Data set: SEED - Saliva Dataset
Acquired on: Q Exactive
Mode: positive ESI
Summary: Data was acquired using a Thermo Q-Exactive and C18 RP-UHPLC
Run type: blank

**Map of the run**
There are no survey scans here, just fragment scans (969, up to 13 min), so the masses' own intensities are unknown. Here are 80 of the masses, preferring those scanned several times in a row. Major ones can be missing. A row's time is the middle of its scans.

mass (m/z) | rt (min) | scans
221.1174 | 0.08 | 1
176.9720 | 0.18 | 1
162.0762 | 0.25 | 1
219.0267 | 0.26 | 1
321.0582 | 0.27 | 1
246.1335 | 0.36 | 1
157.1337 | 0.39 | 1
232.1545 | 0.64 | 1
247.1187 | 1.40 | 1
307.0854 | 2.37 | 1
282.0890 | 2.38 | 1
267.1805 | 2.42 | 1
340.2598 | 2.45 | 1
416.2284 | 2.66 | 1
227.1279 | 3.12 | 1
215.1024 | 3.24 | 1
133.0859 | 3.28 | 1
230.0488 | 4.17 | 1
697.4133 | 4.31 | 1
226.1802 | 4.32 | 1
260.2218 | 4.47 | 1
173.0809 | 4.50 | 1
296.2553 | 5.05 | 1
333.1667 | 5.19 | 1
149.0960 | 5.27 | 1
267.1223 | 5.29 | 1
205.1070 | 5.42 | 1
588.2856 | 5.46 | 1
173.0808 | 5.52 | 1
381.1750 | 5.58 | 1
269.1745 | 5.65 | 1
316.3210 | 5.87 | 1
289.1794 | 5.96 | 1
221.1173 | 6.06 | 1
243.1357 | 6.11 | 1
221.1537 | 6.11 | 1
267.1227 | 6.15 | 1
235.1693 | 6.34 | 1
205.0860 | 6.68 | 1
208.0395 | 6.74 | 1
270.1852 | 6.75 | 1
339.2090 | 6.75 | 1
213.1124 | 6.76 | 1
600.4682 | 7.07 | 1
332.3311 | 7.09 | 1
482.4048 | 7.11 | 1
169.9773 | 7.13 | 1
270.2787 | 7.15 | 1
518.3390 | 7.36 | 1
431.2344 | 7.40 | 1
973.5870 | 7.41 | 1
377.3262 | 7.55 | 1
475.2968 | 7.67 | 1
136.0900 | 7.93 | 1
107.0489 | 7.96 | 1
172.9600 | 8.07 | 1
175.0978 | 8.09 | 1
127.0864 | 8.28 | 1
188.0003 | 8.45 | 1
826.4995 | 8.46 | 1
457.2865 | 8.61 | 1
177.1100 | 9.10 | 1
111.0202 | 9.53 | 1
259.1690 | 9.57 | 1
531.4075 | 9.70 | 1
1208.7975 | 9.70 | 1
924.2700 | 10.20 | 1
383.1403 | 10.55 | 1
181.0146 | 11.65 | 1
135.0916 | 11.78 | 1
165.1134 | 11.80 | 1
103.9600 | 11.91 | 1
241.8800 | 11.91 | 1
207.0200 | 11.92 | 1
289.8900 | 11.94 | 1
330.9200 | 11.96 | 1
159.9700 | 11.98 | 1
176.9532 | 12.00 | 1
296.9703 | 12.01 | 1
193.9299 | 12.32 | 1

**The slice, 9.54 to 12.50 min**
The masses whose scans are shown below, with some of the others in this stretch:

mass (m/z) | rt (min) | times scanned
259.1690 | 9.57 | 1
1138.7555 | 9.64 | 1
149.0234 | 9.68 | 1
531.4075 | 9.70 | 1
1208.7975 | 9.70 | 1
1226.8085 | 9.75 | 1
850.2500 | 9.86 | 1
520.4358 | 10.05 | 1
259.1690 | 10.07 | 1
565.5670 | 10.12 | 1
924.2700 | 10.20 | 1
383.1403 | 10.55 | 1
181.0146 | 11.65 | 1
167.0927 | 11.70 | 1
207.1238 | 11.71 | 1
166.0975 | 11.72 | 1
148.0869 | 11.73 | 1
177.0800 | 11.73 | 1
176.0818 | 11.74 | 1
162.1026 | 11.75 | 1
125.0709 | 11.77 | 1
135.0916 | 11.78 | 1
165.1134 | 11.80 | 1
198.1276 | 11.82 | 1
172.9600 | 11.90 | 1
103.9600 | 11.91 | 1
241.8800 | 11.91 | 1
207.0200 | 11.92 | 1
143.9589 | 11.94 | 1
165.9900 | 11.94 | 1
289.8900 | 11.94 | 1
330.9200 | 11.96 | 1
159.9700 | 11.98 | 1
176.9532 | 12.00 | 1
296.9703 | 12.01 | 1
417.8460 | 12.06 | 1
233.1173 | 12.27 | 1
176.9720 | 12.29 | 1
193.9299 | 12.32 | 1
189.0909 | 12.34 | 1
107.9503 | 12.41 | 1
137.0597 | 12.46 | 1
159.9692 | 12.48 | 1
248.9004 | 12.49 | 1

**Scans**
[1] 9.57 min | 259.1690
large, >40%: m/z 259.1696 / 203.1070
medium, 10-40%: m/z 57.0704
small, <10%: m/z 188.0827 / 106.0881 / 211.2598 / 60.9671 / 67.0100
Assigned product ions: 203.1070 C13H15O2+, 57.0704 C4H9+. Composition C17H23O2+; not identified further. Estimated probability 0.99.

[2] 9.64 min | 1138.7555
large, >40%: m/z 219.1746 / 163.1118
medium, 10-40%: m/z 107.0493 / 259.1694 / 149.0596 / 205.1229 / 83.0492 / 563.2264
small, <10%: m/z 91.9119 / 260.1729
Small ions: 163.1118 C11H15O+, 107.0493 C7H7O+, 83.0492 C5H7O+.

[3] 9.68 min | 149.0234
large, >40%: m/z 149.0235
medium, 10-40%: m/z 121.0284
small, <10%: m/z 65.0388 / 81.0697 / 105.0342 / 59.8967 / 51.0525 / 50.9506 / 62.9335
Assigned product ions: 121.0284 C7H5O2+, 105.0342 C7H5O+, 65.0388 C5H5+. Composition C8H5O3+; not identified further. Estimated probability 0.98.

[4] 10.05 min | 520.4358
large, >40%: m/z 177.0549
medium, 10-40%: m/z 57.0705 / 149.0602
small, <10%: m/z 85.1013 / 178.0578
Fragment formulas: 177.0549 C10H9O3+, 149.0602 C9H9O2+, 57.0705 C4H9+. C32H58NO4+; most likely C32H54O4 as [M+NH4]+. No structure assigned. Estimated probability 0.98.

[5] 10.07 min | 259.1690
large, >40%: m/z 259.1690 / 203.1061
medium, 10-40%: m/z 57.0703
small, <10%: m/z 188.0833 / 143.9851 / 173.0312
Neutral losses: C4H8 to 203.1061. Fragments: 203.1061 C13H15O2+, 57.0703 C4H9+. C17H23O2+; most likely C17H22O2 as [M+H]+. No structure assigned. Estimated probability 0.71.

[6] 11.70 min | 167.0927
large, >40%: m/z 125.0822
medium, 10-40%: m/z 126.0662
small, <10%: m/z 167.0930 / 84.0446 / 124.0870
Assigned product ions: 126.0662 C5H8N3O+, 125.0822 C5H9N4+. Composition C7H11N4O+; not identified further. Estimated probability 0.98. Likely class: Organonitrogen compounds.

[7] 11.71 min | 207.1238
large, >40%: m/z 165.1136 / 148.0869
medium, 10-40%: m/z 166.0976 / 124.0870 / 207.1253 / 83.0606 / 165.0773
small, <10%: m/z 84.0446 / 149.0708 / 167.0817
Assigned product ions: 166.0976 C8H12N3O+, 165.1136 C8H13N4+, 148.0869 C8H10N3+, 124.0870 C6H10N3+. C10H15N4O+; most likely C10H14N4O as [M+H]+. No structure assigned. Estimated probability 0.80.

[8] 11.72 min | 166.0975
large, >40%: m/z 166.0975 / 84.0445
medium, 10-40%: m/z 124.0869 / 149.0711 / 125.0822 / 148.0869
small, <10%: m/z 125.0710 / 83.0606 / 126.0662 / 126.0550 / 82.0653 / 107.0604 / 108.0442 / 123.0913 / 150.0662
Fragments: 149.0711 C8H9N2O+, 148.0869 C8H10N3+, 124.0869 C6H10N3+, 84.0445 C4H6NO+. Composition C8H12N3O+; not identified further. Estimated probability 1.00.

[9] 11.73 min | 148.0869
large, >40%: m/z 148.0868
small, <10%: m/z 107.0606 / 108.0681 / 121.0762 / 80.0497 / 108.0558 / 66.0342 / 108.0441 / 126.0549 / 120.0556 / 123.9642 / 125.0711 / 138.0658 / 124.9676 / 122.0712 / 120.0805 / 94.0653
Fragments: 121.0762 C7H9N2+, 120.0556 C6H6N3+, 108.0558 C5H6N3+, 107.0606 C6H7N2+, 80.0497 C5H6N+, 66.0342 C4H4N+. Composition C8H10N3+; not identified further. Possibly formed in the source. Estimated probability 1.00.

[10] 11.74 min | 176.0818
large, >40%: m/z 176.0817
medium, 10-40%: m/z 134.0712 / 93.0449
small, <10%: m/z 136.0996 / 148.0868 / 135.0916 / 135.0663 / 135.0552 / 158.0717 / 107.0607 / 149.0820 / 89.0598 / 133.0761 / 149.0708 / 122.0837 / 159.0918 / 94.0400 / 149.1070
Assigned product ions: 158.0717 C9H8N3+, 148.0868 C8H10N3+, 135.0552 C7H7N2O+, 134.0712 C7H8N3+, 107.0607 C6H7N2+, 93.0449 C5H5N2+. Composition C9H10N3O+; not identified further. Estimated probability 0.99.

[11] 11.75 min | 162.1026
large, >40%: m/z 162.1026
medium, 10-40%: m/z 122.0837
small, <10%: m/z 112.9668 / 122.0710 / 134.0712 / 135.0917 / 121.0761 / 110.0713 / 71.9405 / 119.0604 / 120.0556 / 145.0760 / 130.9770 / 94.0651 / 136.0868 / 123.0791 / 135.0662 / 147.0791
Composition C9H12N3+; not identified further. Estimated probability 0.93.

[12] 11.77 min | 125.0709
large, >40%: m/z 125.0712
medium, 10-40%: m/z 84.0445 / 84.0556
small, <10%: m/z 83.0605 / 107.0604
Fragment formulas: 84.0445 C4H6NO+, 83.0605 C4H7N2+. Composition C6H9N2O+; not identified further. Estimated probability 1.00. Likely class: Diazines.

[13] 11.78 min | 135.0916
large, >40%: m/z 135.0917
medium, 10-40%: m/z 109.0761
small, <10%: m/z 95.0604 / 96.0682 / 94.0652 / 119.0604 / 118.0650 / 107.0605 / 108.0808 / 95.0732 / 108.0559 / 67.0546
Peaks explained: 119.0604 C7H7N2+, 118.0650 C8H8N+, 109.0761 C6H9N2+, 107.0605 C6H7N2+, 95.0604 C5H7N2+, 94.0652 C6H8N+. Composition C8H11N2+; not identified further. Estimated probability 1.00.

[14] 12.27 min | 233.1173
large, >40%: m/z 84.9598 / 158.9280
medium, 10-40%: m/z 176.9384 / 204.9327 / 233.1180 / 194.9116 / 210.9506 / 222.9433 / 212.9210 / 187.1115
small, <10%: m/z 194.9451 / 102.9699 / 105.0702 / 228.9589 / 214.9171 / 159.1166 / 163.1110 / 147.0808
Likely inorganic or metal-containing ion. Estimated probability 0.80.

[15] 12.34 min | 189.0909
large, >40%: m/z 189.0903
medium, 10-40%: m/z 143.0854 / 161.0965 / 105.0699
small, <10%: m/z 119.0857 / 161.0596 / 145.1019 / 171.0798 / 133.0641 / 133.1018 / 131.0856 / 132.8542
Neutral losses: CO to 161.0965, C2H4 to 161.0596, CO2 to 145.1019, CH2O2 to 143.0854. Peaks explained: 161.0965 C11H13O+, 161.0596 C10H9O2+, 145.1019 C11H13+, 143.0854 C11H11+, 119.0857 C9H11+, 105.0699 C8H9+. C12H13O2+; most likely C12H12O2 as [M+H]+. No structure assigned. Estimated probability 0.80.

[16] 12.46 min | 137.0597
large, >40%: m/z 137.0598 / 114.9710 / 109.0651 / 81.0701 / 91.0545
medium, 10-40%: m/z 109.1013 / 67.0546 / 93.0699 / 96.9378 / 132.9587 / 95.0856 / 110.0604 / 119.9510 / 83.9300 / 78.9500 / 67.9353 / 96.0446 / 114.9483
Neutral losses: CO to 109.0651, CO2 to 93.0699, CH2O2 to 91.0545. Assigned product ions: 109.0651 C7H9O+, 91.0545 C7H7+, 81.0701 C6H9+. Composition C8H9O2+; not identified further.

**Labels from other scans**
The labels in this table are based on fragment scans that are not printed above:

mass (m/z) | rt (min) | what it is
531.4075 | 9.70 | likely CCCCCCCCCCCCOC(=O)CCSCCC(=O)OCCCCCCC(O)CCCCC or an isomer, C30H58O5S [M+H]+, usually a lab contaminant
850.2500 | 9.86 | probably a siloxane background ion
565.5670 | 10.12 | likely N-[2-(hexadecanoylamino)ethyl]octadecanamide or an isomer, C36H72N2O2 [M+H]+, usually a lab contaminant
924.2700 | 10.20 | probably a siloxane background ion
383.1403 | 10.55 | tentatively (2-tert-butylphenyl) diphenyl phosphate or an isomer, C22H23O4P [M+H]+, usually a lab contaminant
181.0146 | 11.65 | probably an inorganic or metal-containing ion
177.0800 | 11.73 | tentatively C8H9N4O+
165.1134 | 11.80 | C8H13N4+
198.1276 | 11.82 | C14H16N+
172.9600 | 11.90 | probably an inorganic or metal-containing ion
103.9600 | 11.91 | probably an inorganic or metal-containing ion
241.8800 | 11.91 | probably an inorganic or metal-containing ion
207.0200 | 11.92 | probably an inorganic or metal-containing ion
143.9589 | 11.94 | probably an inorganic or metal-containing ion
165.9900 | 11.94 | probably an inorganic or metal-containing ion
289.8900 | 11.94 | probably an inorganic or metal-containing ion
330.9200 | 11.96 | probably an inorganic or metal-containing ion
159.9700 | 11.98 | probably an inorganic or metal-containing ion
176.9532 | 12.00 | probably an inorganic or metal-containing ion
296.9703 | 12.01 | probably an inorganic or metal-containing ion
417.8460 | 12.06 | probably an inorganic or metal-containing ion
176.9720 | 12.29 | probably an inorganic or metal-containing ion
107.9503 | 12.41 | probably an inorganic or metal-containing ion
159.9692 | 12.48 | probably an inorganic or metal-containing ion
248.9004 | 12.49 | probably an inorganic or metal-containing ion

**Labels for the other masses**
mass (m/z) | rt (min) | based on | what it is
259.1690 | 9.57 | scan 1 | C17H23O2+
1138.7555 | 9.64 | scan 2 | unlabelled
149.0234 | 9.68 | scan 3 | C8H5O3+
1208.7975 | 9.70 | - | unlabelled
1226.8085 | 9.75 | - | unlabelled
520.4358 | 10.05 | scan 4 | probably C32H54O4 [M+NH4]+
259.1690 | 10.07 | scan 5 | probably C17H22O2 [M+H]+
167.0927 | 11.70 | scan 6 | C7H11N4O+
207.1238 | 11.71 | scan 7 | probably C10H14N4O [M+H]+
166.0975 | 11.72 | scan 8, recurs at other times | C8H12N3O+ (perhaps background, or a peak's tail)
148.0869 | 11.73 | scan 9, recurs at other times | C8H10N3+ (perhaps background, or a peak's tail)
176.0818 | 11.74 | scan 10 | C9H10N3O+
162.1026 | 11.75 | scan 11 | C9H12N3+
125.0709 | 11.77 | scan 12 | C6H9N2O+
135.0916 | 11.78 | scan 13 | C8H11N2+
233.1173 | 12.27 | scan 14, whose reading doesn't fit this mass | unlabelled
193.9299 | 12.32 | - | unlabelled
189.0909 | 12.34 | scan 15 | probably C12H12O2 [M+H]+
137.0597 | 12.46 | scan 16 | probably C8H9O2+